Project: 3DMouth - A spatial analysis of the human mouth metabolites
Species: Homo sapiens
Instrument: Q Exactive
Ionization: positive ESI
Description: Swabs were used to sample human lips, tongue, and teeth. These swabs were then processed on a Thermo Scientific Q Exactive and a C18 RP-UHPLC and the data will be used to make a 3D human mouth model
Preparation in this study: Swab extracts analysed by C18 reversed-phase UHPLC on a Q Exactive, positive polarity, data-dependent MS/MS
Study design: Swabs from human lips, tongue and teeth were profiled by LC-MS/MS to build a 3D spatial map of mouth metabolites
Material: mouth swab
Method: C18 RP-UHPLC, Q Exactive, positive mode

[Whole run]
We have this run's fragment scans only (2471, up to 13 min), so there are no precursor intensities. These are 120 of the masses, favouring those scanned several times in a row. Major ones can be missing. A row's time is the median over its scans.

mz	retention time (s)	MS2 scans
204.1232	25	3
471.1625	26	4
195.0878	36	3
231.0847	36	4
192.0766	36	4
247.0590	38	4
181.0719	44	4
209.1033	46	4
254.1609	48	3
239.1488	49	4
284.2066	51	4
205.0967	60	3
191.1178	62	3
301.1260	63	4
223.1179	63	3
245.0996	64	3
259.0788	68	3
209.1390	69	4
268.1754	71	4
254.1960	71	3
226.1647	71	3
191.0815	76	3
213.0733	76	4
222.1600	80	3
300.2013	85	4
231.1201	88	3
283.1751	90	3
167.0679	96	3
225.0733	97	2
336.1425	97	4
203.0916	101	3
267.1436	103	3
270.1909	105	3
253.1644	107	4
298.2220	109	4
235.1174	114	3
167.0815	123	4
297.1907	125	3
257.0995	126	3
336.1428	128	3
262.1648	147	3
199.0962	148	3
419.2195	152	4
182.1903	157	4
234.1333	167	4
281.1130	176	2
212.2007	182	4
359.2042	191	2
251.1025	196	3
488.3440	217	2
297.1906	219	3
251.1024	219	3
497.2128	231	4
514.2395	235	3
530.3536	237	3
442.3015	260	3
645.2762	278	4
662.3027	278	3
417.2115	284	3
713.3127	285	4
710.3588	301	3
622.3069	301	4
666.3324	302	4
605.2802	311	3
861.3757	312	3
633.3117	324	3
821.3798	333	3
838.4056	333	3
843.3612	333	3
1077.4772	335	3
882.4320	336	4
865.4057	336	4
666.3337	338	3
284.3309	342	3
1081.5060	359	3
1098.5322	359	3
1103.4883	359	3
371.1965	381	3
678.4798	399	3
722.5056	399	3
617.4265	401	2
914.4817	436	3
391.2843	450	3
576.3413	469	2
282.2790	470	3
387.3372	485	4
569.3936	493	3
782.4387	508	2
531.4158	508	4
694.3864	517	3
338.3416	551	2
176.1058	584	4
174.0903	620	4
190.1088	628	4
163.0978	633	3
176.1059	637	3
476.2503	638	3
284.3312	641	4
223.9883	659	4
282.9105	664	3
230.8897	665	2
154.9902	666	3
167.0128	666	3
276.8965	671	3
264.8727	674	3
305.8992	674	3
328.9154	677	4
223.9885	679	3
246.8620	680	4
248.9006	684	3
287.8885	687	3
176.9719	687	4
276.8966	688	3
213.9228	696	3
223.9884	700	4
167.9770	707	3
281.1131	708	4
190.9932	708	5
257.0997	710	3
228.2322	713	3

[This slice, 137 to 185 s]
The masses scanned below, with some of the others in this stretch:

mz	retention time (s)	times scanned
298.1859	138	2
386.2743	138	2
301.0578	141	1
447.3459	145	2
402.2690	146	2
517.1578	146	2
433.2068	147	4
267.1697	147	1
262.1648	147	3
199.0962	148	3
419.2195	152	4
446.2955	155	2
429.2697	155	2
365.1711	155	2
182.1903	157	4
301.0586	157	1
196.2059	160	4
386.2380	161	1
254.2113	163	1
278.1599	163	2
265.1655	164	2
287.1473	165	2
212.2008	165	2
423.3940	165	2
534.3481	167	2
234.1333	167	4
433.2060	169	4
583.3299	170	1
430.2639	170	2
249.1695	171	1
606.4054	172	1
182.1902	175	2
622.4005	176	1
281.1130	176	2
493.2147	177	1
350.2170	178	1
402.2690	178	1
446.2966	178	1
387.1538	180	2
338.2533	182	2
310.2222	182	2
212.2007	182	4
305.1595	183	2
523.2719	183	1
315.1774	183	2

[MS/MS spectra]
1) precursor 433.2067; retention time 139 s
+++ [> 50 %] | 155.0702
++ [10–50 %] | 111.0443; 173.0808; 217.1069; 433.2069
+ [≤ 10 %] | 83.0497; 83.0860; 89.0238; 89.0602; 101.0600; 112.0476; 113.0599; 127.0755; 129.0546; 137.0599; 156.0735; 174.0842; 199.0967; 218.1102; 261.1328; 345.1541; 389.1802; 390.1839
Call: [M+H]+ of C20H32O10; best candidate, uncertain: 1,4,7,14,17,20-hexaoxacyclohexacosane-8,13,21,26-tetrone, O=C1CCCCC(=O)OCCOCCOC(=O)CCCCC(=O)OCCOCCO1. Class: Carboxylic acids and derivatives.
Annotated peaks: 83.0497 C5H7O+ | 111.0443 C6H7O2+ | 127.0755 C7H11O2+ | 129.0546 C6H9O3+ | 173.0808 C8H13O4+ | 217.1069 C10H17O5+ | 389.1802 C18H29O9+ (loss of C2H4O) | 433.2069 C20H33O10+ (precursor)
Candidates for C20H32O10 [M+H]+, with the chance of each: 1,4,7,14,17,20-hexaoxacyclohexacosane-8,13,21,26-tetrone, O=C1CCCCC(=O)OCCOCCOC(=O)CCCCC(=O)OCCOCCO1 (0.67) | not listed (0.33)

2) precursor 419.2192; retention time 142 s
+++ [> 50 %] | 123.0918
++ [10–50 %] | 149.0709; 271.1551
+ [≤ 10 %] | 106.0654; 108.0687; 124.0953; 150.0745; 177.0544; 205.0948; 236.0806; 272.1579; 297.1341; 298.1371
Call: Tentatively Cc1ccc(NC(=O)NC(C)c2ccccn2)cc1NC(=O)NC(C)c1ccccn1 or a related isomer (C23H26N6O2, [M+H]+). Class: Benzene and substituted derivatives.
Annotated peaks: 106.0654 C7H8N+ | 123.0918 C7H11N2+ | 149.0709 C8H9N2O+ | 271.1551 C15H19N4O+ | 297.1341 C16H17N4O2+

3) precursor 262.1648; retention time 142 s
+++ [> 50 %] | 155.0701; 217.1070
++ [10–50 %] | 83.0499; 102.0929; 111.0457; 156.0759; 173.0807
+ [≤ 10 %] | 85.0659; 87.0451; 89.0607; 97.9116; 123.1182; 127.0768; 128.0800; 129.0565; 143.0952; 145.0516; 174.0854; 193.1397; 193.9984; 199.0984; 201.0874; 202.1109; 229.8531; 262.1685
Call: C12H24NO5+; most likely C12H20O5 as [M+NH4]+. No structure assigned. A better scan would help confirm this.
Annotated peaks: 83.0499 C5H7O+ | 89.0607 C4H9O2+ | 173.0807 C8H13O4+ (loss of C4H11NO) | 217.1070 C10H17O5+ (loss of C2H7N) | 262.1685 C12H24NO5+ (precursor)

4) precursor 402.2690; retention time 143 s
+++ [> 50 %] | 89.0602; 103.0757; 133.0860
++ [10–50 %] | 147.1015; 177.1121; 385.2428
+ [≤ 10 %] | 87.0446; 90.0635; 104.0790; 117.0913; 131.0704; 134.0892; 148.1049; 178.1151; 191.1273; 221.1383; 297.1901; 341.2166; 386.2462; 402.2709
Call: Likely COCCOCCOCCOCCOCCOCCOCCOCCO (C17H36O9, [M+NH4]+). Class: Organooxygen compounds.
Annotated peaks: 89.0602 C4H9O2+ | 103.0757 C5H11O2+ (*CCOCCOC) | 147.1015 C7H15O3+ (*CCOCCOCCOC) | 177.1121 C8H17O4+ | 385.2428 C17H37O9+ (loss of NH3) | 402.2709 C17H40NO9+ (precursor)
Candidates for C17H36O9 [M+NH4]+, with the chance of each: COCCOCCOCCOCCOCCOCCOCCOCCO (0.77) | not listed (0.23)

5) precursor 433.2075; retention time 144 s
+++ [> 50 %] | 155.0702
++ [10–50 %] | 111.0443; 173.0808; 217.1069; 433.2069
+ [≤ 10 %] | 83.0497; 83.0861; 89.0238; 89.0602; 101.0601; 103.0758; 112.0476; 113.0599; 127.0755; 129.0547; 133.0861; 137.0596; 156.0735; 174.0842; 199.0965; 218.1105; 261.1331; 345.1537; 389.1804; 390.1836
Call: [M+H]+ of C20H32O10; best candidate, uncertain: 1,4,7,14,17,20-hexaoxacyclohexacosane-8,13,21,26-tetrone, O=C1CCCCC(=O)OCCOCCOC(=O)CCCCC(=O)OCCOCCO1. Class: Carboxylic acids and derivatives.
Annotated peaks: 83.0497 C5H7O+ | 111.0443 C6H7O2+ | 127.0755 C7H11O2+ | 129.0547 C6H9O3+ | 173.0808 C8H13O4+ | 217.1069 C10H17O5+ | 389.1804 C18H29O9+ (loss of C2H4O) | 433.2069 C20H33O10+ (precursor)
Candidates for C20H32O10 [M+H]+, with the chance of each: 1,4,7,14,17,20-hexaoxacyclohexacosane-8,13,21,26-tetrone, O=C1CCCCC(=O)OCCOCCOC(=O)CCCCC(=O)OCCOCCO1 (0.67) | not listed (0.33)

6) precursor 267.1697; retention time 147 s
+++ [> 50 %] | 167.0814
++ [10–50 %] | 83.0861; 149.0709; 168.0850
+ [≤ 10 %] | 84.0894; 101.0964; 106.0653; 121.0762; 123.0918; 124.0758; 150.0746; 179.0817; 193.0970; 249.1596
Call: Tentative composition C14H23N2O3+.
Annotated peaks: 83.0861 C6H11+ | 121.0762 C7H9N2+ | 123.0918 C7H11N2+ | 149.0709 C8H9N2O+ | 167.0814 C8H11N2O2+

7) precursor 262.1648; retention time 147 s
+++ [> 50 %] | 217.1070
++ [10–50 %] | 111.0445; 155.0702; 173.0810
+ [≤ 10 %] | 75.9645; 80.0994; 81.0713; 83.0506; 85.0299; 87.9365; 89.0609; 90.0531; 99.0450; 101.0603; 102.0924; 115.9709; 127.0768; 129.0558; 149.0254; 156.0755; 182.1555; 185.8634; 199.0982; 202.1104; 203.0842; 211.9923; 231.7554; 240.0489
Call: C12H24NO5+; most likely C12H20O5 as [M+NH4]+. No structure assigned. A better scan would help confirm this.
Annotated peaks: 111.0445 C6H7O2+ | 129.0558 C6H9O3+ | 173.0810 C8H13O4+ (loss of C4H11NO) | 217.1070 C10H17O5+ (loss of C2H7N)

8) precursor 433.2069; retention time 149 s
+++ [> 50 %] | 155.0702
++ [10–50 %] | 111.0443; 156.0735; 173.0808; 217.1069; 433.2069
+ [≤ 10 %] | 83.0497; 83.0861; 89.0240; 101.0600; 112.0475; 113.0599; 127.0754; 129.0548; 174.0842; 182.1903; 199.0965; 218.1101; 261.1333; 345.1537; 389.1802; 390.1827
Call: [M+H]+ of C20H32O10; best candidate, uncertain: 1,4,7,14,17,20-hexaoxacyclohexacosane-8,13,21,26-tetrone, O=C1CCCCC(=O)OCCOCCOC(=O)CCCCC(=O)OCCOCCO1. Class: Carboxylic acids and derivatives.
Annotated peaks: 83.0497 C5H7O+ | 111.0443 C6H7O2+ | 127.0754 C7H11O2+ | 129.0548 C6H9O3+ | 173.0808 C8H13O4+ | 217.1069 C10H17O5+ | 389.1802 C18H29O9+ (loss of C2H4O) | 433.2069 C20H33O10+ (precursor)
Candidates for C20H32O10 [M+H]+, with the chance of each: 1,4,7,14,17,20-hexaoxacyclohexacosane-8,13,21,26-tetrone, O=C1CCCCC(=O)OCCOCCOC(=O)CCCCC(=O)OCCOCCO1 (0.67) | not listed (0.33)

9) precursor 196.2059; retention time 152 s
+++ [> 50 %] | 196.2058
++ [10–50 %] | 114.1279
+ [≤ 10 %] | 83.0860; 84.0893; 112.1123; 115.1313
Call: Likely N,N-Dicyclohexylmethylamine, CN(C1CCCCC1)C1CCCCC1 (C13H25N, [M+H]+). Class: Organonitrogen compounds.
Annotated peaks: 83.0860 C6H11+ (*C1CCCCC1) | 114.1279 C7H16N+ (*N(C)C1CCCCC1) | 196.2058 C13H26N+ (precursor)
Candidates for C13H25N [M+H]+, with the chance of each: N,N-Dicyclohexylmethylamine, CN(C1CCCCC1)C1CCCCC1 (0.88) | N-hept-6-enylcyclohexanamine, C=CCCCCCNC1CCCCC1 (0.05) | not listed (0.07)

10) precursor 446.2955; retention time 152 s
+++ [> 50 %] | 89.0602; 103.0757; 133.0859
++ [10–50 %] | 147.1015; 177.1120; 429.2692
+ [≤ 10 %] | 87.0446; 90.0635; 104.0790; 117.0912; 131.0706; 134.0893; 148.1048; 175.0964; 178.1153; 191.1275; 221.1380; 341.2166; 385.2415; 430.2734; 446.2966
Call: Likely nonaethylene glycol monomethyl ether, COCCOCCOCCOCCOCCOCCOCCOCCOCCO (C19H40O10, [M+NH4]+). Class: Organooxygen compounds.
Annotated peaks: 87.0446 C4H7O2+ | 89.0602 C4H9O2+ | 103.0757 C5H11O2+ (*CCOCCOC) | 147.1015 C7H15O3+ (*CCOCCOCCOC) | 177.1120 C8H17O4+ | 429.2692 C19H41O10+ (loss of NH3) | 446.2966 C19H44NO10+ (precursor)
Candidates for C19H40O10 [M+NH4]+, with the chance of each: nonaethylene glycol monomethyl ether, COCCOCCOCCOCCOCCOCCOCCOCCOCCO (0.73) | not listed (0.27)

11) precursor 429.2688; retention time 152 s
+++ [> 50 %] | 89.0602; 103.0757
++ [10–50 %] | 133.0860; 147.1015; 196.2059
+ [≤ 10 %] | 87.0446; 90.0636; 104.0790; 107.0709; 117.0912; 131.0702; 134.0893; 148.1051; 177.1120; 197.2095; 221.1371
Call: Elutes with scan 10, and together they fit one molecule, C19H40O10, as [M+NH4]+ there and [M+H]+ here. Likely nonaethylene glycol monomethyl ether, COCCOCCOCCOCCOCCOCCOCCOCCOCCO (C19H40O10, [M+H]+). Class: Organooxygen compounds.
Annotated peaks: 87.0446 C4H7O2+ | 89.0602 C4H9O2+ | 103.0757 C5H11O2+ (*CCOCCOC) | 147.1015 C7H15O3+ (*CCOCCOCCOC) | 177.1120 C8H17O4+
Candidates for C19H40O10 [M+H]+, with the chance of each: nonaethylene glycol monomethyl ether, COCCOCCOCCOCCOCCOCCOCCOCCOCCO (0.76) | not listed (0.24)

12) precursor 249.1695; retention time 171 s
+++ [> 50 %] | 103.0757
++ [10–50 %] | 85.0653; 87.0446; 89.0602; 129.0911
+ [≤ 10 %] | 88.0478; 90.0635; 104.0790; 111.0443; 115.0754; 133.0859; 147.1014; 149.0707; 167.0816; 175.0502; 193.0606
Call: C12H25O5+; most likely C12H24O5 as [M+H]+. No structure assigned.
Annotated peaks: 85.0653 C5H9O+ | 87.0446 C4H7O2+ | 89.0602 C4H9O2+ | 103.0757 C5H11O2+ | 129.0911 C7H13O2+ | 147.1014 C7H15O3+

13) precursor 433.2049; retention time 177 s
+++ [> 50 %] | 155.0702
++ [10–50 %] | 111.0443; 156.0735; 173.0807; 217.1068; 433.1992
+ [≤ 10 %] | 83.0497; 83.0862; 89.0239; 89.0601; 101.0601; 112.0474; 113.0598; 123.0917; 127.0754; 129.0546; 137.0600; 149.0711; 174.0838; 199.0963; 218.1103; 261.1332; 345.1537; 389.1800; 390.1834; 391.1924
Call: [M+H]+ of C20H32O10; best candidate, uncertain: 1,4,7,14,17,20-hexaoxacyclohexacosane-8,13,21,26-tetrone, O=C1CCCCC(=O)OCCOCCOC(=O)CCCCC(=O)OCCOCCO1. Class: Carboxylic acids and derivatives.
Annotated peaks: 83.0497 C5H7O+ | 111.0443 C6H7O2+ | 127.0754 C7H11O2+ | 129.0546 C6H9O3+ | 173.0807 C8H13O4+ | 217.1068 C10H17O5+ | 389.1800 C18H29O9+ (loss of C2H4O)
Candidates for C20H32O10 [M+H]+, with the chance of each: 1,4,7,14,17,20-hexaoxacyclohexacosane-8,13,21,26-tetrone, O=C1CCCCC(=O)OCCOCCOC(=O)CCCCC(=O)OCCOCCO1 (0.67) | not listed (0.33)

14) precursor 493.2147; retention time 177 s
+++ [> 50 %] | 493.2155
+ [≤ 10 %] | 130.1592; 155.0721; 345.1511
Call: Composition C22H34N2NaO9+; not identified further. Another ion of the same compound would help confirm this.

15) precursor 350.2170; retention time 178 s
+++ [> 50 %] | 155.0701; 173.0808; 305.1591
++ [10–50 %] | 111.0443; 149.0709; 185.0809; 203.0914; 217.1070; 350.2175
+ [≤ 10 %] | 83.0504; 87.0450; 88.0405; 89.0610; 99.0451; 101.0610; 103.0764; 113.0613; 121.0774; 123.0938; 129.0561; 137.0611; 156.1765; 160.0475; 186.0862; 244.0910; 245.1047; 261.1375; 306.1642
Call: Losses from the precursor: C2H7N to 305.1591. Tentative formulas, best first: C16H32NO7+, score 0.70. Assuming C16H32NO7+: peaks explained: 305.1591 C14H25O7+, 217.1070 C10H17O5+, 203.0914 C9H15O5+, 185.0809 C9H13O4+, 173.0808 C8H13O4+, 111.0443 C6H7O2+. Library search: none.

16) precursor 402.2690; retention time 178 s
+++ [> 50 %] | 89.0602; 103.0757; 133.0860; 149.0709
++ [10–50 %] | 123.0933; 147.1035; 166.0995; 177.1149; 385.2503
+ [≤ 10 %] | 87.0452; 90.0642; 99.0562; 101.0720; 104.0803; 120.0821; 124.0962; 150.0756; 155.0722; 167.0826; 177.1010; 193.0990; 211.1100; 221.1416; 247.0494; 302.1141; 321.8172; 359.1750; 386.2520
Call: C17H40NO9+; most likely C17H36O9 as [M+NH4]+. No structure assigned.
Annotated peaks: 87.0452 C4H7O2+ | 89.0602 C4H9O2+ | 103.0757 C5H11O2+ | 166.0995 C10H14O2+• | 177.1149 C11H15NO+•
Candidates for C17H36O9 [M+NH4]+, with the chance of each: COCCOCCOCCOCCOCCOCCOCCOCCO (0.30) | not listed (0.70)

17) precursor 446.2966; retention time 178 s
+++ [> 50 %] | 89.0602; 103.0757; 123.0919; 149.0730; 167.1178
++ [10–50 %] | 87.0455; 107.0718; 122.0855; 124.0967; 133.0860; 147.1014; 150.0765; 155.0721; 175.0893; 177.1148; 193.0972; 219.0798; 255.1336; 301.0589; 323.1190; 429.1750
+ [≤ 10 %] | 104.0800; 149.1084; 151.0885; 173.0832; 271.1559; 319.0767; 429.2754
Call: Tentative composition C19H44NO10+. Another ion of the same compound would help confirm this. Some main peaks are unassigned, so the spectrum may be mixed.

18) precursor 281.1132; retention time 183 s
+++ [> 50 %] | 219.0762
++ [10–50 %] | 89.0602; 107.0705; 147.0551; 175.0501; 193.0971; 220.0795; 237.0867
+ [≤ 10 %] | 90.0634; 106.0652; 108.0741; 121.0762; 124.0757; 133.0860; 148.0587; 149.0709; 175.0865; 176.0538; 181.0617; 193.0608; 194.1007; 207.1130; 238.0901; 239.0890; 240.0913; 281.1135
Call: Composition C13H17N2O5+; not identified further. Class: Benzene and substituted derivatives. A better scan would help confirm this.
Annotated peaks: 89.0602 C4H9O2+ | 107.0705 C4H11O3+ | 147.0551 C8H7N2O+ | 149.0709 C8H9N2O+ | 175.0501 C9H7N2O2+ | 193.0608 C9H9N2O3+ (loss of C4H8O2) | 193.0971 C10H13N2O2+ (loss of C3H4O3) | 219.0762 C11H11N2O3+ (loss of C2H6O2) | 237.0867 C11H13N2O4+ (loss of C2H4O) | 281.1135 C13H17N2O5+ (precursor)
Candidates, with the chance of each: Cc1ccc(NC(=O)OCCO)cc1NC(=O)OCCO as [M+H-H2O]+ (0.27) | C=COC(=O)Nc1cc(NC(=O)OCCO)ccc1C as [M+H]+ (in silico) (0.03) | not listed (0.70)

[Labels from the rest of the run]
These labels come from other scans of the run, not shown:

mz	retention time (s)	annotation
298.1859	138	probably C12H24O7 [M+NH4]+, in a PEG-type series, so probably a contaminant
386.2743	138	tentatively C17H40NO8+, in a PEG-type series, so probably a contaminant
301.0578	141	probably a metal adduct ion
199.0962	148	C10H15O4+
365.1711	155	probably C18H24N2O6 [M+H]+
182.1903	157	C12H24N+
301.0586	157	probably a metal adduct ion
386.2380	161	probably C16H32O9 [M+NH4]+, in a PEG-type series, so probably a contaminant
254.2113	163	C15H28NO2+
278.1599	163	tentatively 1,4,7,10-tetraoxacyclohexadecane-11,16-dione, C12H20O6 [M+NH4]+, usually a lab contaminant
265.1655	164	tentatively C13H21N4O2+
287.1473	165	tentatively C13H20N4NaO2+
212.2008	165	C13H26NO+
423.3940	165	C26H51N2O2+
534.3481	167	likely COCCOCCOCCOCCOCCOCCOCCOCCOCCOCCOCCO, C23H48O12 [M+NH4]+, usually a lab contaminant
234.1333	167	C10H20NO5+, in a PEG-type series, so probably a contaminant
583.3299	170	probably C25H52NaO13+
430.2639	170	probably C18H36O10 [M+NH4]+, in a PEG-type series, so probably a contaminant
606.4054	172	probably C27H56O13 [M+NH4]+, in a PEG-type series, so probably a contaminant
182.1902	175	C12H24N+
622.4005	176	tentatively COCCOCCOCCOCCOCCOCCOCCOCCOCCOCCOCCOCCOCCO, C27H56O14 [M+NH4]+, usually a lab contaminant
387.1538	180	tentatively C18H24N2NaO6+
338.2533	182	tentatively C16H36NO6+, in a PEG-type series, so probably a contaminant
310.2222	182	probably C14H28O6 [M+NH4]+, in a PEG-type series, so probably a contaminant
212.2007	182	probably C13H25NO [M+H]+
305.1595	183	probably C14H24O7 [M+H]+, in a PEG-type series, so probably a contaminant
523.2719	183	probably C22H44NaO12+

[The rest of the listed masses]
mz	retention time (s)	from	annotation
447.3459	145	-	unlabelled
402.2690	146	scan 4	likely COCCOCCOCCOCCOCCOCCOCCOCCO, C17H36O9 [M+NH4]+, usually a lab contaminant
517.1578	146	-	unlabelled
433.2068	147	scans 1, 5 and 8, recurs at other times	tentatively 1,4,7,14,17,20-hexaoxacyclohexacosane-8,13,21,26-tetrone, C20H32O10 [M+H]+, usually a lab contaminant (perhaps background, or a peak's tail)
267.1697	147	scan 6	tentatively C14H23N2O3+
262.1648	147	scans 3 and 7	probably C12H20O5 [M+NH4]+, in a PEG-type series, so probably a contaminant
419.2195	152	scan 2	tentatively Cc1ccc(NC(=O)NC(C)c2ccccn2)cc1NC(=O)NC(C)c1ccccn1 or an isomer, C23H26N6O2 [M+H]+
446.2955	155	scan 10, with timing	probably [M+NH4]+ of the molecule that gives 429.2697 (likely nonaethylene glycol monomethyl ether), usually a lab contaminant
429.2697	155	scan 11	likely nonaethylene glycol monomethyl ether, C19H40O10 [M+H]+, usually a lab contaminant
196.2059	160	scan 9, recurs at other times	likely N,N-Dicyclohexylmethylamine, C13H25N [M+H]+, usually a lab contaminant (perhaps background, or a peak's tail)
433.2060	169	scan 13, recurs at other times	tentatively 1,4,7,14,17,20-hexaoxacyclohexacosane-8,13,21,26-tetrone, C20H32O10 [M+H]+, usually a lab contaminant (perhaps background, or a peak's tail)
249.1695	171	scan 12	probably C12H24O5 [M+H]+, in a PEG-type series, so probably a contaminant
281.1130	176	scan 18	probably C13H17N2O5+
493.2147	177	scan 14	probably C22H34N2NaO9+
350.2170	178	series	probably an ethoxylated polymer, in a series with steps of C2H4O
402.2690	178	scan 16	probably C17H36O9 [M+NH4]+, in a PEG-type series, so probably a contaminant
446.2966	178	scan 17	tentatively C19H44NO10+ (the spectrum may be mixed), in a PEG-type series, so probably a contaminant
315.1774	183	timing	probably [M+Na]+ of the molecule that gives 310.2222 (C14H28O6), in a PEG-type series, so probably a contaminant

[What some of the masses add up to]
- At 155 s, 2 masses probably come from one molecule, likely nonaethylene glycol monomethyl ether (C19H40O10), usually a lab contaminant: 429.2697 [M+H]+ and 446.2955 [M+NH4]+.
- At 182 s, 2 masses probably come from one molecule, C14H28O6, in a PEG-type series, so probably a contaminant: 310.2222 [M+NH4]+ and 315.1774 [M+Na]+.